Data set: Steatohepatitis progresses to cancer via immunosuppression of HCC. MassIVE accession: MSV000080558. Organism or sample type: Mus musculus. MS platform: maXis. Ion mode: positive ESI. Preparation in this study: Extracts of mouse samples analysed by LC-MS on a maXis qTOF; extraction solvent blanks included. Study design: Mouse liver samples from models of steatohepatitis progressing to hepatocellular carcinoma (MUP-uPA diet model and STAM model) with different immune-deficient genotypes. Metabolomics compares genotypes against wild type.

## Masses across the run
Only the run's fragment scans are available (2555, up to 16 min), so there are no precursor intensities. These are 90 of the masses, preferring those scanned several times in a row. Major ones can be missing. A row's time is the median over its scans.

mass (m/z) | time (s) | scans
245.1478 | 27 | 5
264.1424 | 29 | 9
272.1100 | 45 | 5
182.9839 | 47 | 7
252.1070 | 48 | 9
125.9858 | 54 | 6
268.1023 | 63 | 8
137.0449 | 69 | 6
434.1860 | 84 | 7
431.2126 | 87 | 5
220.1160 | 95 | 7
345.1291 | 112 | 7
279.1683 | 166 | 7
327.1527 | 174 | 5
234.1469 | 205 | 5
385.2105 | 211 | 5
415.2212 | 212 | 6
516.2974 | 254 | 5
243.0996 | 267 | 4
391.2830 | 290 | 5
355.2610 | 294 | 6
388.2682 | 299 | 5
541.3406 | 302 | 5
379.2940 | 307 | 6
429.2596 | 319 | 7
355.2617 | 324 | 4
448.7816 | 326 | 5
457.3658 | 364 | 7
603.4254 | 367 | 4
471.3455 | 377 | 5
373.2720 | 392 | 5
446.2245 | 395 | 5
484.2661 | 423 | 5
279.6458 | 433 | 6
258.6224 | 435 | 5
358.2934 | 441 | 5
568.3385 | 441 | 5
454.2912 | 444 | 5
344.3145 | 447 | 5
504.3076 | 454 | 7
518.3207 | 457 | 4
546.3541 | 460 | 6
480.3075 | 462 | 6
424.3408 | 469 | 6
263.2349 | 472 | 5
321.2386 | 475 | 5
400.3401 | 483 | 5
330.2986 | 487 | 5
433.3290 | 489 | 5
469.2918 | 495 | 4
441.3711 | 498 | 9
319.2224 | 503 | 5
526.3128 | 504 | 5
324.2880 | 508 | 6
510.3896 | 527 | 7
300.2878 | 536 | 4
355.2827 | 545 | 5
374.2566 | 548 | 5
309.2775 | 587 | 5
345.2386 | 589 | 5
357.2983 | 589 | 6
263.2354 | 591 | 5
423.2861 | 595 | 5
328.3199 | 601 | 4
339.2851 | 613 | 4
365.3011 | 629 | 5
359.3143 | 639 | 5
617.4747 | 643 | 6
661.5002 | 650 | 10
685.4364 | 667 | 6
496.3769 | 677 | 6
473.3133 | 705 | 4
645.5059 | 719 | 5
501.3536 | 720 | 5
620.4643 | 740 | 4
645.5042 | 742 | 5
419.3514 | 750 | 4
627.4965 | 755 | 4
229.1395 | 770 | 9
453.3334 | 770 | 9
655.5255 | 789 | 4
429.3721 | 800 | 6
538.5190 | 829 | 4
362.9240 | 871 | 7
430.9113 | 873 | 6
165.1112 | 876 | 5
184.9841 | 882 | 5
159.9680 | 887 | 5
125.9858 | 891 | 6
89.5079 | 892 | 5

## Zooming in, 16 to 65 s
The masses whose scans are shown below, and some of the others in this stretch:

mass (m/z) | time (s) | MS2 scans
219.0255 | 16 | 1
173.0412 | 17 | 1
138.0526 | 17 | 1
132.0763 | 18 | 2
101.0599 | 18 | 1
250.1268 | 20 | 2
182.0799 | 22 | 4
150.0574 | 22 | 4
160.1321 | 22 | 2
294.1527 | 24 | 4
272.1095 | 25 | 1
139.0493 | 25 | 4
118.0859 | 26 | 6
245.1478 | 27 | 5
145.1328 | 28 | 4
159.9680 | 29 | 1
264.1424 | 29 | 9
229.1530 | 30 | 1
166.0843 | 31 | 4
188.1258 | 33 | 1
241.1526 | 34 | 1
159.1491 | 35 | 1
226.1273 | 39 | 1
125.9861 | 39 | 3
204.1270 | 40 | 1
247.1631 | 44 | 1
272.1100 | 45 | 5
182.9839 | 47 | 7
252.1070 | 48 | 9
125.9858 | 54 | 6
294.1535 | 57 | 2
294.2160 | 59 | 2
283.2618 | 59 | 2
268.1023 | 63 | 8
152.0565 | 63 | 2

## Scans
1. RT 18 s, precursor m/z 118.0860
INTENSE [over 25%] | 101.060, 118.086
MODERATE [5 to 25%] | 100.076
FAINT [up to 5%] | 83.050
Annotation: The ion is C5H12NO2+.
Peak formulas, by exact mass:
- 118.086: C5H12NO2+ (precursor)
- 101.060: C5H9O2+ (loss of NH3)
- 100.076: C5H10NO+ (loss of H2O)
- 83.050: C5H7O+ (loss of H2O + NH3)

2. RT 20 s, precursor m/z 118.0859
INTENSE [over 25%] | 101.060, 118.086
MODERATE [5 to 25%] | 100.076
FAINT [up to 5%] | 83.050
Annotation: The ion is C5H12NO2+.
Peak formulas, by exact mass:
- 118.086: C5H12NO2+ (precursor)
- 101.060: C5H9O2+ (loss of NH3)
- 100.076: C5H10NO+ (loss of H2O)
- 83.050: C5H7O+ (loss of H2O + NH3)

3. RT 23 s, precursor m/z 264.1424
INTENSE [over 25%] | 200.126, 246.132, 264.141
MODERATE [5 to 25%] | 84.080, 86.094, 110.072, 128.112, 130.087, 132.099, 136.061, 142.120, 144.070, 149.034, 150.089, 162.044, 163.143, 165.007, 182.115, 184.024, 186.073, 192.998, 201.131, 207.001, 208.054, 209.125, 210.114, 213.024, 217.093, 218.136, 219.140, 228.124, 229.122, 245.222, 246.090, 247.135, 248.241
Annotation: C11H22NO6+; most likely C11H21NO6 as [M+H]+. No structure assigned. Likely class: Carboxylic acids and derivatives. A better scan would help confirm this.
Peak formulas, by exact mass:
- 264.141: C11H22NO6+ (precursor)
- 246.132: C11H20NO5+ (loss of H2O)
- 218.136: C10H20NO4+ (loss of CH2O2)
- 200.126: C10H18NO3+ (loss of CH2O2 + H2O)
- 182.115: C10H16NO2+
- 136.061: C4H10NO4+
- 84.080: C5H10N+
Chance of each structure for C11H21NO6 [M+H]+:
- CC(C)CC(NCC(=O)C(O)C(O)CO)C(=O)O 0.17
- CC(C)CC(NCC1(O)OCC(O)C1O)C(=O)O (in silico) 0.05
- something else 0.78

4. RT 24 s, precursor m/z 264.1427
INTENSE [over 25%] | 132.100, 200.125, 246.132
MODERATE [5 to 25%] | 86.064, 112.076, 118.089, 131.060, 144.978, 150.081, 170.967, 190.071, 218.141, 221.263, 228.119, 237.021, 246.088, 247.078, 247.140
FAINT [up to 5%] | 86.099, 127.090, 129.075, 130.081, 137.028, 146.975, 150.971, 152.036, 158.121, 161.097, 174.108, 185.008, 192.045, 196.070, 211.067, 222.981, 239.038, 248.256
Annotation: C11H22NO6+; most likely C11H21NO6 as [M+H]+. No structure assigned. Likely class: Carboxylic acids and derivatives. A better scan would help confirm this.
Peak formulas, by exact mass:
- 246.132: C11H20NO5+ (loss of H2O)
- 190.071: C7H12NO5+ (loss of C4H10O)
- 112.076: C6H10NO+
Chance of each structure for C11H21NO6 [M+H]+:
- CC(C)CC(NCC(=O)C(O)C(O)CO)C(=O)O 0.17
- CC(C)CC(NCC1(O)OCC(O)C1O)C(=O)O (in silico) 0.05
- something else 0.78

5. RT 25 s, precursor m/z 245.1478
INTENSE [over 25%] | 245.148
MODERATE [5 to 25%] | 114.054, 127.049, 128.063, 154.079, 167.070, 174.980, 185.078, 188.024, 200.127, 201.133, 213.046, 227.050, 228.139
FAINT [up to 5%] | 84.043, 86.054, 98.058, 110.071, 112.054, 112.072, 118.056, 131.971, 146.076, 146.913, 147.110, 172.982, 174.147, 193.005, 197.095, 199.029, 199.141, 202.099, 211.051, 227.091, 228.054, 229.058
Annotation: Neutral losses: CH3NO to 200.127, CH2O2 to 199.141.

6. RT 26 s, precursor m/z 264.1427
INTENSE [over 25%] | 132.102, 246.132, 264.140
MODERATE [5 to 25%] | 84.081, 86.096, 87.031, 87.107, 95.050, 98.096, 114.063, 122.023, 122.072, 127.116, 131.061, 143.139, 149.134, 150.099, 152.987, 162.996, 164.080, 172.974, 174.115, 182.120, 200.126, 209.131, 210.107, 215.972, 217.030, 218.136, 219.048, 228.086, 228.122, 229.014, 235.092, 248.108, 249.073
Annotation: Tentative composition C11H22NO6+.
Peak formulas, by exact mass:
- 264.140: C11H22NO6+ (precursor)
- 246.132: C11H20NO5+ (loss of H2O)
- 228.122: C11H18NO4+ (loss of 2 H2O)
- 218.136: C10H20NO4+ (loss of CH2O2)
- 200.126: C10H18NO3+ (loss of CH2O2 + H2O)
- 132.102: C6H14NO2+
- 122.023: C6H4NO2+
- 98.096: C6H12N+
- 95.050: C6H7O+
- 86.096: C5H12N+
- 84.081: C5H10N+

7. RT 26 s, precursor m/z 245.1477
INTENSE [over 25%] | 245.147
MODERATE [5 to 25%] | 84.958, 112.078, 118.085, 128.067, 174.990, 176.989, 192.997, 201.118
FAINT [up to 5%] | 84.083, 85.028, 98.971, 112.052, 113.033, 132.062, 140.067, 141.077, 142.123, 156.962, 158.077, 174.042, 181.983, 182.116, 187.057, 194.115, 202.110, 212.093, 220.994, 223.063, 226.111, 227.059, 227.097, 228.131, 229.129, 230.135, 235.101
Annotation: Fragments with one fitting formula: 142.123 C8H16NO+, 118.085 C5H12NO2+, 113.033 C4H5N2O2+.

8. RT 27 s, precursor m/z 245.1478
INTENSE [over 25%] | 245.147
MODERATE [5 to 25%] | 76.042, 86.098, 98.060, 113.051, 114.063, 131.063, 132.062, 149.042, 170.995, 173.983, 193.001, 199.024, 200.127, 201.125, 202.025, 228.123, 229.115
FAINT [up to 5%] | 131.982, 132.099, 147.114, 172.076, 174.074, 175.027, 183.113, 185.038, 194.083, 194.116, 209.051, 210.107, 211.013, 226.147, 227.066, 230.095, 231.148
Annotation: Tentative composition C11H21N2O4+. The call may need more than this one scan.

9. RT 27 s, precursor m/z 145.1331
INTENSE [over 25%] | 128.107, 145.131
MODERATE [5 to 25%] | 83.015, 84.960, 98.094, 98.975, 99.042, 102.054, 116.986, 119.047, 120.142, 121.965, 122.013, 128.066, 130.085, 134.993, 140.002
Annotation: Formula candidates: C7H17N2O+, score 0.16. Neutral losses: NH3 to 128.107. Fragments with one fitting formula: 128.107 C7H14NO+.

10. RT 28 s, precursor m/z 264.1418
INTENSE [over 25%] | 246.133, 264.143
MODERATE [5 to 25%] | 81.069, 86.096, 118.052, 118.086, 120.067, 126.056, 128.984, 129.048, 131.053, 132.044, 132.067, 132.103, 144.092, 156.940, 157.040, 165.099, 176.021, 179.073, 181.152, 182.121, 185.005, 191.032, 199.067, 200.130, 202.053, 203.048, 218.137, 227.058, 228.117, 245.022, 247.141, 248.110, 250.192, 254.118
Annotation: C11H22NO6+; most likely C11H21NO6 as [M+H]+. No structure assigned. Likely class: Carboxylic acids and derivatives. A better scan would help confirm this.
Peak formulas, by exact mass:
- 264.143: C11H22NO6+ (precursor)
- 248.110: C10H18NO6+ (loss of CH4)
- 246.133: C11H20NO5+ (loss of H2O)
- 218.137: C10H20NO4+ (loss of CH2O2)
- 132.044: C8H6NO+
- 118.086: C5H12NO2+
- 86.096: C5H12N+
- 81.069: C6H9+
Chance of each structure for C11H21NO6 [M+H]+:
- CC(C)CC(NCC(=O)C(O)C(O)CO)C(=O)O 0.17
- CC(C)CC(NCC1(O)OCC(O)C1O)C(=O)O (in silico) 0.05
- something else 0.78

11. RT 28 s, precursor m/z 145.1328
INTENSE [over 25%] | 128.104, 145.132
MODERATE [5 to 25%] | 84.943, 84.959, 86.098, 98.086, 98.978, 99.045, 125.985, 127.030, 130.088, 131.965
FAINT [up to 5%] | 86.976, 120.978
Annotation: Tentative composition C7H17N2O+.

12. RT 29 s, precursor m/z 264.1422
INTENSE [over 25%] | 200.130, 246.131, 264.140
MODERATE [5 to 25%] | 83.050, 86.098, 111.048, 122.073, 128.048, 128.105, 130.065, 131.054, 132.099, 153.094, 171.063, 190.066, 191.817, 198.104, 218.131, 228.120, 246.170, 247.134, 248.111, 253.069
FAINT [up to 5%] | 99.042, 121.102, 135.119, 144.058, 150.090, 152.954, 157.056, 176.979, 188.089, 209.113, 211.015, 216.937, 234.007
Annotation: C11H22NO6+; most likely C11H21NO6 as [M+H]+. No structure assigned. Likely class: Carboxylic acids and derivatives. A better scan would help confirm this.
Peak formulas, by exact mass:
- 264.140: C11H22NO6+ (precursor)
- 248.111: C10H18NO6+ (loss of CH4)
- 246.131: C11H20NO5+ (loss of H2O)
- 228.120: C11H18NO4+ (loss of 2 H2O)
- 150.090: C9H12NO+
- 130.065: C9H8N+
- 128.105: C7H14NO+
- 128.048: C9H6N+
- 121.102: C9H13+
- 83.050: C5H7O+
Chance of each structure for C11H21NO6 [M+H]+:
- CC(C)CC(NCC(=O)C(O)C(O)CO)C(=O)O 0.17
- CC(C)CC(NCC1(O)OCC(O)C1O)C(=O)O (in silico) 0.05
- something else 0.78

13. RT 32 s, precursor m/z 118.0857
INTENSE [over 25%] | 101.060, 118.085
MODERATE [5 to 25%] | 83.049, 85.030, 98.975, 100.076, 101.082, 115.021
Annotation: The ion is C5H12NO2+.
Peak formulas, by exact mass:
- 118.085: C5H12NO2+ (precursor)
- 101.060: C5H9O2+ (loss of NH3)
- 100.076: C5H10NO+ (loss of H2O)
- 83.049: C5H7O+ (loss of H2O + NH3)

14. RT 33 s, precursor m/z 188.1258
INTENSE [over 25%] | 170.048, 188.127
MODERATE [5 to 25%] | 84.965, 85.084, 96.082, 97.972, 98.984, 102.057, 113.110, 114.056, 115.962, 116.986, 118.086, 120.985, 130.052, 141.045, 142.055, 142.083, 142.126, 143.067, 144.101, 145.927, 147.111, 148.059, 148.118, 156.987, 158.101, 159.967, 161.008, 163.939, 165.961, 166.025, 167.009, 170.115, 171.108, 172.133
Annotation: The ion is C9H18NO3+. A better scan would help confirm this. Some main peaks are unassigned, so the spectrum may be mixed.

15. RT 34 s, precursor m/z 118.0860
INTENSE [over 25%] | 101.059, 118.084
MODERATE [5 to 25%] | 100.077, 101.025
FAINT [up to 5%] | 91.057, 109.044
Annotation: The ion is C5H12NO2+.
Peak formulas, by exact mass:
- 118.084: C5H12NO2+ (precursor)
- 101.059: C5H9O2+ (loss of NH3)
- 100.077: C5H10NO+ (loss of H2O)

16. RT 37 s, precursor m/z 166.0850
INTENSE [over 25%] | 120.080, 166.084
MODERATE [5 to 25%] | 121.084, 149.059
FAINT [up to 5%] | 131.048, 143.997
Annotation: C9H11NO2, seen as [M+H]+; assigned to Phenylalanine, NC(Cc1ccccc1)C(=O)O. Likely class: Carboxylic acids and derivatives.
Peak formulas, by exact mass:
- 166.084: C9H12NO2+ (precursor)
- 149.059: C9H9O2+ (loss of NH3)
- 131.048: C9H7O+ (loss of H2O + NH3)
- 120.080: C8H10N+ phenylalanine immonium
Chance of each structure for C9H11NO2 [M+H]+:
- Phenylalanine, NC(Cc1ccccc1)C(=O)O 0.92
- something else 0.08

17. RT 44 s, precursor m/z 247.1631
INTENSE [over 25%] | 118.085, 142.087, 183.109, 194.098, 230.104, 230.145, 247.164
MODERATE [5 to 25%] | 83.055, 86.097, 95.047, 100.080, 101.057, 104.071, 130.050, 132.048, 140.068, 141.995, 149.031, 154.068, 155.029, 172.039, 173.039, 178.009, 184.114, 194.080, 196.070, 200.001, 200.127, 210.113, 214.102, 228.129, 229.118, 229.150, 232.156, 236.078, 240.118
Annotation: Fragments with one fitting formula: 118.085 C5H12NO2+, 104.071 C4H10NO2+.

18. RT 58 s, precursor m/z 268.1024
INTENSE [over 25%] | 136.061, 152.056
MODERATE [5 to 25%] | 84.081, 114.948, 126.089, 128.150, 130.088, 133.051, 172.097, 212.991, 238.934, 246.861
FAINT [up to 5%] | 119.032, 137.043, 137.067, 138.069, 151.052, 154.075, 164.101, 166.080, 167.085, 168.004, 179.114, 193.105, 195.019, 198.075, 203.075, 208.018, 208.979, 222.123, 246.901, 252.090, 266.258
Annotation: C10H14N5O4+; most likely C10H13N5O4 as [M+H]+. No structure assigned. Likely class: Purine nucleosides.
Peak formulas, by exact mass:
- 172.097: C8H14NO3+ (loss of C2N4O)
- 152.056: C5H6N5O+
- 136.061: C5H6N5+
- 133.051: C6H5N4+
- 84.081: C5H10N+
Chance of each structure for C10H13N5O4 [M+H]+:
- Adenosine, Nc1ncnc2c1ncn2C1OC(CO)C(O)C1O 0.07
- 2-(6-aminopurin-9-yl)-5-(hydroxymethyl)oxolane-2,4-diol, Nc1ncnc2c1ncn2C1(O)CC(O)C(CO)O1 0.04
- something else 0.89

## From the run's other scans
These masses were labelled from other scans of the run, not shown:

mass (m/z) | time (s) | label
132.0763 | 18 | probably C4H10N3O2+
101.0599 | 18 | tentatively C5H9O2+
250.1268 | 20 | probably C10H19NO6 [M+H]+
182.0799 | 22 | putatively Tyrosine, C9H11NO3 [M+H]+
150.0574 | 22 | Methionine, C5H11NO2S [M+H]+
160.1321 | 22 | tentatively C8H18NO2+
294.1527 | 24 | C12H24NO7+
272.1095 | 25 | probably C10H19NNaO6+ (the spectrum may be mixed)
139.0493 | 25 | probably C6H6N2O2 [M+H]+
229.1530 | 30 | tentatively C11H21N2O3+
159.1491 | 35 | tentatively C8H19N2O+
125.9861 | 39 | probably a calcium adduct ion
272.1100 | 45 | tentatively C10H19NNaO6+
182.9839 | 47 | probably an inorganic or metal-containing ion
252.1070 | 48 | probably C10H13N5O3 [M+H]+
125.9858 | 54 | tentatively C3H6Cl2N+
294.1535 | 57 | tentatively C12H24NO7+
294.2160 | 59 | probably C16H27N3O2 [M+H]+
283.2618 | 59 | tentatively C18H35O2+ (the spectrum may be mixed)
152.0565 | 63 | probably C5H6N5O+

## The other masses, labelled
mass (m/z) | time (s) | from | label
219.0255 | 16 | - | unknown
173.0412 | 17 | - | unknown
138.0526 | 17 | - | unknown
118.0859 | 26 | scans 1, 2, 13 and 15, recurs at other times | C5H12NO2+ (perhaps background, or a peak's tail)
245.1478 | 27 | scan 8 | tentatively C11H21N2O4+
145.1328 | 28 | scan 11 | tentatively C7H17N2O+
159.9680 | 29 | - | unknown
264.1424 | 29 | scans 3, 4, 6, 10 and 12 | probably C11H21NO6 [M+H]+
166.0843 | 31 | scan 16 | Phenylalanine, C9H11NO2 [M+H]+
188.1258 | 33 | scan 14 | probably C9H18NO3+ (the spectrum may be mixed)
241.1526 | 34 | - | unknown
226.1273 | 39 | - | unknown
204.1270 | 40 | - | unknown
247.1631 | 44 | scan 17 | unknown
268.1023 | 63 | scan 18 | probably C10H13N5O4 [M+H]+